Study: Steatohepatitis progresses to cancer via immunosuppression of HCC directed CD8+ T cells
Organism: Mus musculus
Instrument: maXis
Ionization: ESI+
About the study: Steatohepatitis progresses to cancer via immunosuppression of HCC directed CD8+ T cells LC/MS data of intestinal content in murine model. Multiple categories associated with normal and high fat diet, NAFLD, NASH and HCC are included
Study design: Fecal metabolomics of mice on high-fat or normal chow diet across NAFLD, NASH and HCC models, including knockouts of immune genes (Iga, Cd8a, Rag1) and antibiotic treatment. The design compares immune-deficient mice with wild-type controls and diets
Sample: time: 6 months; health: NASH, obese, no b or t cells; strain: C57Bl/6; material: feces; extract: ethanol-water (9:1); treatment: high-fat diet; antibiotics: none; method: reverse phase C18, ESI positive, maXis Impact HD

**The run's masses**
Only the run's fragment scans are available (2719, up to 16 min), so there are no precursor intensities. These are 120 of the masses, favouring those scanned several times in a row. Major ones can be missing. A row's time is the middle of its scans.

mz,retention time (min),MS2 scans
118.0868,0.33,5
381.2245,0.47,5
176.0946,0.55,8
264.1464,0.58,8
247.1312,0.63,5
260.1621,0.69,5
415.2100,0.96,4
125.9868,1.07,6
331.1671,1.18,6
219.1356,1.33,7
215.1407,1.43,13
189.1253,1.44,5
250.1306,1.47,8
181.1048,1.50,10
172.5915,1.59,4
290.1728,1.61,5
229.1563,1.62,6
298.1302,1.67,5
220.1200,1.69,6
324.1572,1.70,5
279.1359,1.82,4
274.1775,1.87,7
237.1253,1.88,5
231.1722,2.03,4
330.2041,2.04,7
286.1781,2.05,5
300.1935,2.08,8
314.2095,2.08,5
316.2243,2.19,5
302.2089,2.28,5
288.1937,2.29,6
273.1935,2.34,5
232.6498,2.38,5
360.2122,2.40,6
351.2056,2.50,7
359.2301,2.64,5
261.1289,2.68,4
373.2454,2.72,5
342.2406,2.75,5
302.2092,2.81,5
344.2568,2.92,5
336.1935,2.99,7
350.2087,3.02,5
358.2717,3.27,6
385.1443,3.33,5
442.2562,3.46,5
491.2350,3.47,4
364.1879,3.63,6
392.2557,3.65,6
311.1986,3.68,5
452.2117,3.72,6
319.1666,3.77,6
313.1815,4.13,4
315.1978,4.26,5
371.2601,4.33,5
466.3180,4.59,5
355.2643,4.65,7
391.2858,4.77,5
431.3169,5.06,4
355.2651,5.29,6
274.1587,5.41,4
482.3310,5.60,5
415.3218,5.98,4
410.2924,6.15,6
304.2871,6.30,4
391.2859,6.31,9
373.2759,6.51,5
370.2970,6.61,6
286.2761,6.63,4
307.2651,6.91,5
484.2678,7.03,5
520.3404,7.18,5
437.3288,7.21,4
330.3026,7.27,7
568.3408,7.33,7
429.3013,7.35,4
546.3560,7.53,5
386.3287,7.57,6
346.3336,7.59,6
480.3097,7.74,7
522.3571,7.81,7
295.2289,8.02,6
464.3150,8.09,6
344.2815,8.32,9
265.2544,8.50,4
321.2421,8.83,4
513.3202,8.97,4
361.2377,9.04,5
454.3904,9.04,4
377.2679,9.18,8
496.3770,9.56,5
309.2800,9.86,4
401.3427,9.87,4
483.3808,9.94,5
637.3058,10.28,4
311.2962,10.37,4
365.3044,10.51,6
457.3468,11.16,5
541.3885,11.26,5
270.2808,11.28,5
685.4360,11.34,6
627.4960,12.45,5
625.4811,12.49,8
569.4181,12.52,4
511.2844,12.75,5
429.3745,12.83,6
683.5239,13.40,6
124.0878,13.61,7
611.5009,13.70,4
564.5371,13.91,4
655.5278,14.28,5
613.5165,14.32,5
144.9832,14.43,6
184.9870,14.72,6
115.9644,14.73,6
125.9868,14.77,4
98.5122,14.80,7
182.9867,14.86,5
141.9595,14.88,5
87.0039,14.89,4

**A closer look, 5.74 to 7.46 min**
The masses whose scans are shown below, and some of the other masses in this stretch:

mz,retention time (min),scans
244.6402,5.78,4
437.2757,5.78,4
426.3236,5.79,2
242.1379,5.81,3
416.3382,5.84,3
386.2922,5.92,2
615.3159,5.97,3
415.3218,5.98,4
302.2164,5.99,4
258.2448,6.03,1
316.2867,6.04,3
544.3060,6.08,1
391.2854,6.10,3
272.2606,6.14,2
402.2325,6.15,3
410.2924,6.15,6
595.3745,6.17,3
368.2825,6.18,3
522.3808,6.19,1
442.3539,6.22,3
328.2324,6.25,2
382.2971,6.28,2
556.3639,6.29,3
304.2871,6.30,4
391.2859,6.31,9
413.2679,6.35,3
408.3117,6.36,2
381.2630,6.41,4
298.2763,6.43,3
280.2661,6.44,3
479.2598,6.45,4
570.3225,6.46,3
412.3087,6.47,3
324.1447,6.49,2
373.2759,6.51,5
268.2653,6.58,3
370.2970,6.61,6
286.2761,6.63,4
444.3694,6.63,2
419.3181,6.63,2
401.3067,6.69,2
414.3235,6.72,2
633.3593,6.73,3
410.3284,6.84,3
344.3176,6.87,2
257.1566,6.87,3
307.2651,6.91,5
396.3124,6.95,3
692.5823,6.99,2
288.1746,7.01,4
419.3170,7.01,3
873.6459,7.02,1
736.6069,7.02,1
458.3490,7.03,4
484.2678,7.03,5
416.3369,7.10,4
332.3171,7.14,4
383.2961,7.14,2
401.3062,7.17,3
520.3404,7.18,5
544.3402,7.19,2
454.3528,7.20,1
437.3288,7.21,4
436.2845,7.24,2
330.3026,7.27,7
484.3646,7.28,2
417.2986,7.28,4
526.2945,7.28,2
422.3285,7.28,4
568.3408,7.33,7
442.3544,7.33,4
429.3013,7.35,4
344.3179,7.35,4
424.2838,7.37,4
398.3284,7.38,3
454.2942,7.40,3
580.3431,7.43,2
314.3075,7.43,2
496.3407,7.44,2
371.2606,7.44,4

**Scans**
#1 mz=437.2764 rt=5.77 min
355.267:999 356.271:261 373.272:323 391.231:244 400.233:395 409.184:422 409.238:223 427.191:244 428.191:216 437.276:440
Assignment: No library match. Formula: undetermined. Mass differences fit C2H6O to 391.231.

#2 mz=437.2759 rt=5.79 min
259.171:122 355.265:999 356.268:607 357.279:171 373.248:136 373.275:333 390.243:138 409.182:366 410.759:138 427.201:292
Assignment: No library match. Formula: undetermined.

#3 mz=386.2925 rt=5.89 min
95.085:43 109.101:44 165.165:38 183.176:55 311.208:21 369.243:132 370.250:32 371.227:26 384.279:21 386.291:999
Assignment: Tentative composition C21H40NO5+. This scan alone may not settle the call.

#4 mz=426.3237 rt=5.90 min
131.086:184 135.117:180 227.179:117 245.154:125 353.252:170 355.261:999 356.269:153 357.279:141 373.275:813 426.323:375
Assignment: [M+NH4]+ of C24H40O5; a weak lead is cholic acid, CC(CCC(=O)O)C1CCC2C3C(O)CC4CC(O)CCC4(C)C3CC(O)C12C or something close to it. Estimated probability 0.58.
Annotated peaks: m/z 426.323 C24H44NO5+ (precursor); m/z 373.275 C24H37O3+ loss of 2 H2O + NH3; m/z 355.261 C24H35O2+; m/z 227.179 C17H23+; m/z 135.117 C10H15+; m/z 131.086 C10H11+

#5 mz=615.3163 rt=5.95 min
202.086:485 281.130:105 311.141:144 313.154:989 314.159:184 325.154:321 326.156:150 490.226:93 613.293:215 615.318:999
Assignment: Ion C33H44N4NaO6+, likely [M+Na]+ of C33H44N4O6; structure open. Estimated probability 0.90.
Possible structures for C33H44N4O6 [M+Na]+ (probability): CCC1=C(C)C(Cc2[nH]c(Cc3[nH]c(CC4NC(=O)C(CC)=C4C)c(C)c3CCC(=O)O)c(CCC(=O)O)c2C)NC1=O: 0.27; Urobilinogen, CCC1=C(C)C(Cc2[nH]c(Cc3[nH]c(CC4NC(=O)C(C)=C4CC)c(C)c3CCC(=O)O)c(CCC(=O)O)c2C)NC1=O: 0.26; other: 0.47

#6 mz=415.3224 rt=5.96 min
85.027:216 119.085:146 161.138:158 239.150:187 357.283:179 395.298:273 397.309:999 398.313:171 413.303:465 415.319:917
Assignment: The ion is C27H43O3+.

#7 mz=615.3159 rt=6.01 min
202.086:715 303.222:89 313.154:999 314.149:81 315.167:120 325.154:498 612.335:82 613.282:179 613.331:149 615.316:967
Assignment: Tentative composition C33H44N4NaO6+. Estimated probability 0.56.
Possible structures for C33H44N4O6 [M+Na]+ (probability): Urobilinogen, CCC1=C(C)C(Cc2[nH]c(Cc3[nH]c(CC4NC(=O)C(C)=C4CC)c(C)c3CCC(=O)O)c(CCC(=O)O)c2C)NC1=O: 0.47; other: 0.53

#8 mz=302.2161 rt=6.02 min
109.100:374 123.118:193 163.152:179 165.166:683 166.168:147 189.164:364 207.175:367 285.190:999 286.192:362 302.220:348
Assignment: The ion is C16H32NO2S+. Estimated probability 0.97.
Annotated peaks: m/z 302.220 C16H32NO2S+ (precursor); m/z 285.190 C16H29O2S+ loss of NH3; m/z 207.175 C14H23O+; m/z 189.164 C14H21+; m/z 165.166 C12H21+; m/z 123.118 C9H15+; m/z 109.100 C8H13+

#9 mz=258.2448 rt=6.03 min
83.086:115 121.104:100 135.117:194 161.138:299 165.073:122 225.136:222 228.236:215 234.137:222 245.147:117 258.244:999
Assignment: Tentative composition C15H32NO2+.

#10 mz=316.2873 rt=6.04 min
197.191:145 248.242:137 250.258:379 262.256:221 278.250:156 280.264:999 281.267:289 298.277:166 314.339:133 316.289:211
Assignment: Tentative composition C18H38NO3+. Estimated probability 0.83.
Annotated peaks: m/z 316.289 C18H38NO3+ (precursor); m/z 298.277 C18H36NO2+ loss of H2O; m/z 280.264 C18H34NO+ loss of 2 H2O; m/z 262.256 C18H32N+ loss of 3 H2O; m/z 197.191 C13H25O+

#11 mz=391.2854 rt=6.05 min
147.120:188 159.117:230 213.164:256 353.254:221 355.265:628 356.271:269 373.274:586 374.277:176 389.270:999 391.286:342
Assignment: The ion is C24H39O4+. Estimated probability 1.00.
Annotated peaks: m/z 391.286 C24H39O4+ (precursor); m/z 373.274 C24H37O3+ loss of H2O; m/z 355.265 C24H35O2+ loss of 2 H2O; m/z 213.164 C16H21+; m/z 159.117 C12H15+

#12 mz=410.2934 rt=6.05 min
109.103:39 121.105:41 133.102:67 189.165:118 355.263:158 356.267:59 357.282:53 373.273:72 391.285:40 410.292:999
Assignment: The ion is C23H40NO5+. This scan alone may not settle the call.

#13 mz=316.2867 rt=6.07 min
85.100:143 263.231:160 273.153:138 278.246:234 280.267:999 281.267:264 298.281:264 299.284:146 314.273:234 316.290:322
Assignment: Tentative composition C18H38NO3+.

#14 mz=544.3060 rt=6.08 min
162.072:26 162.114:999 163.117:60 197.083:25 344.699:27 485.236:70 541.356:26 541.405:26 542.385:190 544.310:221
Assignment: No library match. Candidate ion formulas, none certain: C26H46N3O7S+, score 0.11.

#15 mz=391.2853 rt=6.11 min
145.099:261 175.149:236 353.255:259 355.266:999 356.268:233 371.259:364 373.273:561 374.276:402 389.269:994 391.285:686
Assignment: The ion is C24H39O4+.

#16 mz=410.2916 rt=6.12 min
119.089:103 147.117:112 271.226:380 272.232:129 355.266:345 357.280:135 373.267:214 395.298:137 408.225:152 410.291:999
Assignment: Tentative composition C23H40NO5+.

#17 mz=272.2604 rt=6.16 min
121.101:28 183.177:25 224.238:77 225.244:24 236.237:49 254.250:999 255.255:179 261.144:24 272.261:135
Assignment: Ion C16H34NO2+, likely [M+H]+ of C16H33NO2; structure open. Estimated probability 0.98.
Annotated peaks: m/z 272.261 C16H34NO2+ (precursor); m/z 254.250 C16H32NO+ loss of H2O; m/z 236.237 C16H30N+ loss of 2 H2O; m/z 224.238 C15H30N+ loss of CH4O2

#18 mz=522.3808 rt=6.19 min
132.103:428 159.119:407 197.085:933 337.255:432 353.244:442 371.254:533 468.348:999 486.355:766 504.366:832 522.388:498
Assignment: The ion is C30H52NO6+. Estimated probability 0.93.
Annotated peaks: m/z 504.366 C30H50NO5+ loss of H2O; m/z 486.355 C30H48NO4+ loss of 2 H2O; m/z 468.348 C30H46NO3+ loss of 3 H2O; m/z 159.119 C12H15+; m/z 132.103 C6H14NO2+

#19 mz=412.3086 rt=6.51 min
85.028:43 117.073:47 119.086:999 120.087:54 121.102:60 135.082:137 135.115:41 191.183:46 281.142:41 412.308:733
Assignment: The ion is C23H42NO5+. Estimated probability 0.90.
Annotated peaks: m/z 412.308 C23H42NO5+ (precursor); m/z 135.082 C9H11O+; m/z 121.102 C9H13+; m/z 119.086 C9H11+; m/z 85.028 C4H5O2+

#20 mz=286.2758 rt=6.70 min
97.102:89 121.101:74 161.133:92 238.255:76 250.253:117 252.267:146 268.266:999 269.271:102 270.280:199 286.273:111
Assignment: Ion C17H36NO2+, likely [M+H]+ of C17H35NO2; structure open. Estimated probability 0.83.
Annotated peaks: m/z 286.273 C17H36NO2+ (precursor); m/z 268.266 C17H34NO+ loss of H2O; m/z 250.253 C17H32N+ loss of 2 H2O; m/z 238.255 C16H32N+ loss of CH4O2; m/z 121.101 C9H13+; m/z 97.102 C7H13+

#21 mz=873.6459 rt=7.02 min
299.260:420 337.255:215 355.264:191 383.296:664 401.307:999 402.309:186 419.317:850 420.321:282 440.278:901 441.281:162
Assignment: The ion is C52H89O10+. Estimated probability 0.99.
Annotated peaks: m/z 419.317 C26H43O4+; m/z 401.307 C26H41O3+; m/z 383.296 C26H39O2+; m/z 355.264 C24H35O2+; m/z 337.255 C24H33O+; m/z 299.260 C18H35O3+

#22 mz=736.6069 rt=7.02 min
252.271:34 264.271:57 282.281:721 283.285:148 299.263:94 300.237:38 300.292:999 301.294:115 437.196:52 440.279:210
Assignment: A weak lead: HexCer 38:2;O2, C44H83NO8, [M+H-H2O]+. Estimated probability 0.67.
Annotated peaks: m/z 300.292 C18H38NO2+; m/z 282.281 C18H36NO+; m/z 264.271 C18H34N+

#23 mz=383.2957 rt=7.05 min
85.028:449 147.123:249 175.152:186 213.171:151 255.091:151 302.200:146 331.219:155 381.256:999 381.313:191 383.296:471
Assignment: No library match. Formula: undetermined.

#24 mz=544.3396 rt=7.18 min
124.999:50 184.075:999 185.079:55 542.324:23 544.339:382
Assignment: A weak lead: LPC 20:4, C28H50NO7P, [M+H]+. Estimated probability 0.53.
Annotated peaks: m/z 544.339 C28H51NO7P+ (precursor); m/z 124.999 C2H6O4P+

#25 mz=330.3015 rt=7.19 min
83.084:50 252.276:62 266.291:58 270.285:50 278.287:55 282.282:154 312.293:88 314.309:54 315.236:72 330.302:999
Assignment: Tentative composition C19H40NO3+.

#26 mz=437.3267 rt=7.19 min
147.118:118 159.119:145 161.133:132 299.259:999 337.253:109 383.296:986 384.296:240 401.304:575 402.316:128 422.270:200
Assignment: Ion C26H45O5+, likely [M+H]+ of C26H44O5; structure open. Estimated probability 0.72.
Possible structures for C26H44O5 [M+H]+ (probability): CCOC(=O)CCC(C)C1CCC2C3C(O)CC4CC(O)CCC4(C)C3CC(O)C12C: 0.20; CCC1C(O)C2C3CCC(C(C)CCC(=O)O)C3(C)CC(O)C2C2(C)CCC(O)CC12: 0.09; CCOC(=O)CCC(C)C1CCC2C3C(O)C(O)C4CC(O)CCC4(C)C3CCC12C: 0.07; other: 0.64
Annotated peaks: m/z 401.304 C26H41O3+ loss of 2 H2O; m/z 383.296 C26H39O2+ loss of 3 H2O; m/z 337.253 C24H33O+; m/z 299.259 C18H35O3+; m/z 161.133 C12H17+; m/z 159.119 C12H15+; m/z 147.118 C11H15+

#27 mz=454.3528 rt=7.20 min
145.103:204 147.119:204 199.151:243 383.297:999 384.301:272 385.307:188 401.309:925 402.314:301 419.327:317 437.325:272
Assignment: Elutes with scan 26, and the two masses fit one molecule, C26H44O5, as [M+H]+ there and [M+NH4]+ here. [M+NH4]+ of C26H44O5; a weak lead is CCOC(=O)CCC(C)C1CCC2C3C(O)CC4CC(O)CCC4(C)C3CC(O)C12C or something close to it. Estimated probability 0.58.
Possible structures for C26H44O5 [M+NH4]+ (probability): CCOC(=O)CCC(C)C1CCC2C3C(O)CC4CC(O)CCC4(C)C3CC(O)C12C: 0.14; CCC1C(O)C2C(CC(O)C3(C)C(C(C)CCC(=O)O)CCC23)C2(C)CCC(O)CC12: 0.08; CCC1C(O)C2C3CCC(C(C)CCC(=O)O)C3(C)CC(O)C2C2(C)CCC(O)CC12: 0.08; Dihomocholic acid, CC(CCCCC(=O)O)C1CCC2C3C(O)CC4CC(O)CCC4(C)C3CC(O)C12C: 0.08; CCC1C(O)C2C(CCC3(C)C2CC(O)C3C(C)CCC(=O)O)C2(C)CCC(O)CC12: 0.07; other: 0.55
Annotated peaks: m/z 437.325 C26H45O5+ loss of NH3; m/z 401.309 C26H41O3+ loss of 2 H2O + NH3; m/z 383.297 C26H39O2+; m/z 199.151 C15H19+; m/z 147.119 C11H15+; m/z 145.103 C11H13+

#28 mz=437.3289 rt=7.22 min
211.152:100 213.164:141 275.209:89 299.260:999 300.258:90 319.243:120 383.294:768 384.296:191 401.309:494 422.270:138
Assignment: Elutes with scan 27, and together they fit one molecule, C26H44O5, as [M+NH4]+ there and [M+H]+ here. So this ion is probably C26H45O5+.
Possible structures for C26H44O5 [M+H]+ (probability): CCOC(=O)CCC(C)C1CCC2C3C(O)CC4CC(O)CCC4(C)C3CC(O)C12C: 0.20; CCC1C(O)C2C(CC(O)C3(C)C(C(C)CCC(=O)O)CCC23)C2(C)CCC(O)CC12: 0.10; CCC1C(O)C2C3CCC(C(C)CCC(=O)O)C3(C)CC(O)C2C2(C)CCC(O)CC12: 0.08; CCC1C(O)C2C(CCC3(C)C2CC(O)C3C(C)CCC(=O)O)C2(C)CCC(O)CC12: 0.06; other: 0.56
Annotated peaks: m/z 401.309 C26H41O3+ loss of 2 H2O; m/z 383.294 C26H39O2+ loss of 3 H2O; m/z 319.243 C24H31+; m/z 299.260 C18H35O3+; m/z 213.164 C16H21+

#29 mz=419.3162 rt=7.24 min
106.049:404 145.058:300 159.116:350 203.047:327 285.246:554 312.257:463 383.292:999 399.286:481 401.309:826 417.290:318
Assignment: Tentative composition C26H43O4+.

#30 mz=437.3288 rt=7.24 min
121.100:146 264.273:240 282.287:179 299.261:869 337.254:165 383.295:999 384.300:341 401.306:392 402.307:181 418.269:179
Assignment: Elutes with scan 27, and the two masses fit one molecule, C26H44O5, as [M+NH4]+ there and [M+H]+ here. So this ion is probably C26H45O5+.
Possible structures for C26H44O5 [M+H]+ (probability): CC(CCCCC(=O)O)C1CCC2C3C(O)C(O)C4CC(O)CCC4(C)C3CCC12C: 0.10; CCC1C(O)C2C3CCC(C(C)CCC(=O)O)C3(C)CC(O)C2C2(C)CCC(O)CC12: 0.10; CCC1C(O)C2C(CC(O)C3(C)C(C(C)CCC(=O)O)CCC23)C2(C)CCC(O)CC12: 0.08; CCC1C(O)C2C(CCC3(C)C2CC(O)C3C(C)CCC(=O)O)C2(C)CCC(O)CC12: 0.06; CCOC(=O)CCC(C)C1CCC2C3C(O)CC4CC(O)CCC4(C)C3CC(O)C12C: 0.05; other: 0.61
Annotated peaks: m/z 401.306 C26H41O3+ loss of 2 H2O; m/z 383.295 C26H39O2+ loss of 3 H2O; m/z 337.254 C24H33O+; m/z 299.261 C18H35O3+; m/z 121.100 C9H13+

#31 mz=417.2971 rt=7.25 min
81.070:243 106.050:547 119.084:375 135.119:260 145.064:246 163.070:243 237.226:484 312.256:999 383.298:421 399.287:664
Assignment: Ion C21H41N2O6+, likely [M+H]+ of C21H40N2O6; structure open. This scan alone may not settle the call. Estimated probability 0.92.
Possible structures for C21H40N2O6 [M+H]+ (probability): CCCCCCCCCCCCCC(O)CC(=O)NCC(=O)NC(CO)C(=O)O (in silico): 0.18; CC(C)CCCCCCCCCCC(O)CC(=O)NCC(=O)NC(CO)C(=O)O (in silico): 0.03; other: 0.79
Annotated peaks: m/z 399.287 C21H39N2O5+ loss of H2O; m/z 312.256 C18H34NO3+; m/z 145.064 C10H9O+; m/z 135.119 C10H15+; m/z 119.084 C4H11N2O2+; m/z 106.050 C3H8NO3+; m/z 81.070 C6H9+

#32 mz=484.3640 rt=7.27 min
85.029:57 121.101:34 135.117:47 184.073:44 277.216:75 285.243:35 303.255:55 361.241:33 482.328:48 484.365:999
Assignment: [M+H]+ of CAR 20:2;O2, C27H49NO6 (rule-based lipid annotation).
Annotated peaks: m/z 484.365 C27H50NO6+ (precursor); m/z 303.255 C17H35O4+; m/z 285.243 C17H33O3+; m/z 277.216 C18H29O2+; m/z 135.117 C10H15+; m/z 121.101 C9H13+; m/z 85.029 C4H5O2+

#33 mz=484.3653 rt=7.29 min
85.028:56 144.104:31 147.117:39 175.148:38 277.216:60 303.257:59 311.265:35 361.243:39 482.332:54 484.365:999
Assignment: CAR 20:2;O2, C27H49NO6, [M+H]+; acylcarnitine by its class-specific fragments.
Annotated peaks: m/z 484.365 C27H50NO6+ (precursor); m/z 303.257 C17H35O4+; m/z 277.216 C18H29O2+; m/z 175.148 C13H19+; m/z 147.117 C11H15+; m/z 144.104 C7H14NO2+; m/z 85.028 C4H5O2+

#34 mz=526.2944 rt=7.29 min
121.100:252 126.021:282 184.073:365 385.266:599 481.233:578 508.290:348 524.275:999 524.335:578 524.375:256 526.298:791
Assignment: The ion is C27H45NO7P+. This scan alone may not settle the call.

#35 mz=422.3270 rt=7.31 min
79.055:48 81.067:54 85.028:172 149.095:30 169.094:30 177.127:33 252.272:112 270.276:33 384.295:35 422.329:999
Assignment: Tentative composition C25H44NO4+. This scan alone may not settle the call. Estimated probability 0.85.
Annotated peaks: m/z 422.329 C25H44NO4+ (precursor); m/z 252.272 C17H34N+; m/z 177.127 C12H17O+; m/z 149.095 C10H13O+; m/z 85.028 C4H5O2+; m/z 79.055 C6H7+

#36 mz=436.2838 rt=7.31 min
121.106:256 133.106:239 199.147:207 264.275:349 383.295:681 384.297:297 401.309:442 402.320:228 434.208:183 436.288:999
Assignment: The ion is C21H43NO6P+. This scan alone may not settle the call. Some main peaks are unassigned, so the spectrum may be mixed.

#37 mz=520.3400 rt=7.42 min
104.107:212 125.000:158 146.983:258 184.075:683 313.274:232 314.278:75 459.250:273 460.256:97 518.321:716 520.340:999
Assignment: The ion is C26H51NO7P+. Estimated probability 0.99.
Annotated peaks: m/z 520.340 C26H51NO7P+ (precursor); m/z 313.274 C19H37O3+; m/z 125.000 C2H6O4P+; m/z 104.107 C5H14NO+

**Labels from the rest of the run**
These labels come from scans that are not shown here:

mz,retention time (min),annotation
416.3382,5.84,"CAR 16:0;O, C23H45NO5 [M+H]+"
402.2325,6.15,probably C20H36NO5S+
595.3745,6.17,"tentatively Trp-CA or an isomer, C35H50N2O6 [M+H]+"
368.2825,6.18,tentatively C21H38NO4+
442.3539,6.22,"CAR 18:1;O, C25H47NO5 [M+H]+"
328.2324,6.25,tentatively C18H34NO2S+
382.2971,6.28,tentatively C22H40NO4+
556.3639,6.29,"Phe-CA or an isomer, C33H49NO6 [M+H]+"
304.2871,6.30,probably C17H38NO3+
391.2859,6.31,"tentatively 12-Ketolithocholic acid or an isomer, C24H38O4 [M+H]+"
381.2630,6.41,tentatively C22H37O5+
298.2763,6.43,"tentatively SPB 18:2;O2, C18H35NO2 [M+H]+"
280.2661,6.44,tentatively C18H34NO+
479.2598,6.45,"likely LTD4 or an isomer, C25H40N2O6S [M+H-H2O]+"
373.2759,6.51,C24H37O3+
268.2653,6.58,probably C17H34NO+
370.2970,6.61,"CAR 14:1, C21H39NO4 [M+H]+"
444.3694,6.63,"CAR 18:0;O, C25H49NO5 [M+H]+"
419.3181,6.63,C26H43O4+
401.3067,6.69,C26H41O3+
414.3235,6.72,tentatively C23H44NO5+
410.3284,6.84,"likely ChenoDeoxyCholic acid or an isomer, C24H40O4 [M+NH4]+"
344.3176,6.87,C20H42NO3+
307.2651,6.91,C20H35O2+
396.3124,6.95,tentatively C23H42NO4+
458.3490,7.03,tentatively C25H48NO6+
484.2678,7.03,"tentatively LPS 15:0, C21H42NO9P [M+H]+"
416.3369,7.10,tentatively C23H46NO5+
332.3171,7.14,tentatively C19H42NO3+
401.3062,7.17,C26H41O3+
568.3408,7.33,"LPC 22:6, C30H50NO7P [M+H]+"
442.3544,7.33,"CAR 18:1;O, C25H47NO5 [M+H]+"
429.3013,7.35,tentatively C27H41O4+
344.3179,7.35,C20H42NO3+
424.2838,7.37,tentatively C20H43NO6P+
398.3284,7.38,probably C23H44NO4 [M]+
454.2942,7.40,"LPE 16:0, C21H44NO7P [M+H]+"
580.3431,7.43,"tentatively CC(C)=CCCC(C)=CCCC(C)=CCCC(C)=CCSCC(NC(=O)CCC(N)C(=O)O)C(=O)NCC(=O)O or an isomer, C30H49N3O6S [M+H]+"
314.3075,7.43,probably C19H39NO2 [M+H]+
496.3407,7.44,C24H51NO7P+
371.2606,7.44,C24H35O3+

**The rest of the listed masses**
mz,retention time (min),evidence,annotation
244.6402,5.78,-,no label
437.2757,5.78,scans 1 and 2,no label
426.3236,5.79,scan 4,"tentatively cholic acid or an isomer, C24H40O5 [M+NH4]+"
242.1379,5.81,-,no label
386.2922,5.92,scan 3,tentatively C21H40NO5+
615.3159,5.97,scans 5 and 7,probably C33H44N4O6 [M+Na]+
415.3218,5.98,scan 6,probably C27H43O3+
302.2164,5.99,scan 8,C16H32NO2S+
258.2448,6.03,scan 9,tentatively C15H32NO2+
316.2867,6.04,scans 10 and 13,tentatively C18H38NO3+
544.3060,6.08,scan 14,no label
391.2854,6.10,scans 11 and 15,C24H39O4+
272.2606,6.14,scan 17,probably C16H33NO2 [M+H]+
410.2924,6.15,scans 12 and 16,probably C23H40NO5+
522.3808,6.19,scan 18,C30H52NO6+
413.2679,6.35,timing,probably [M+Na]+ of the molecule that gives 391.2859 (tentatively 12-Ketolithocholic acid or an isomer)
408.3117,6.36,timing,probably [M+NH4]+ of the molecule that gives 391.2859 (tentatively 12-Ketolithocholic acid or an isomer)
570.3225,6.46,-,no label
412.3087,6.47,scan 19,C23H42NO5+
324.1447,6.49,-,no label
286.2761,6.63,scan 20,probably C17H35NO2 [M+H]+
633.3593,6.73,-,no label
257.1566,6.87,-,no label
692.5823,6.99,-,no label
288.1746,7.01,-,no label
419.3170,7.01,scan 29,tentatively C26H43O4+
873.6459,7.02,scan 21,C52H89O10+
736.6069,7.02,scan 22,"tentatively HexCer 38:2;O2, C44H83NO8 [M+H-H2O]+"
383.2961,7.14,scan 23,no label
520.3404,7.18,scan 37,C26H51NO7P+
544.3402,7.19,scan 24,"tentatively LPC 20:4, C28H50NO7P [M+H]+"
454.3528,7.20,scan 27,"tentatively CCOC(=O)CCC(C)C1CCC2C3C(O)CC4CC(O)CCC4(C)C3CC(O)C12C or an isomer, C26H44O5 [M+NH4]+"
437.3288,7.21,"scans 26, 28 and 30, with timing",probably [M+H]+ of the molecule that gives 454.3528 (C26H44O5)
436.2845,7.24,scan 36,probably C21H43NO6P+ (the spectrum may be mixed)
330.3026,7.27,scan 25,tentatively C19H40NO3+
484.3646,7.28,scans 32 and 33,"CAR 20:2;O2, C27H49NO6 [M+H]+"
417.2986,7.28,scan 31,probably C21H40N2O6 [M+H]+
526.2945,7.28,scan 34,probably C27H45NO7P+
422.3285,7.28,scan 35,tentatively C25H44NO4+

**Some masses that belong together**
- At 6.31 min, 3 masses probably come from one molecule, tentatively 12-Ketolithocholic acid or an isomer (C24H38O4): 391.2859 [M+H]+, 413.2679 [M+Na]+ and 408.3117 [M+NH4]+.
- At 7.20 min, 2 masses probably come from one molecule, tentatively CCOC(=O)CCC(C)C1CCC2C3C(O)CC4CC(O)CCC4(C)C3CC(O)C12C or an isomer (C26H44O5): 454.3528 [M+NH4]+ and 437.3288 [M+H]+.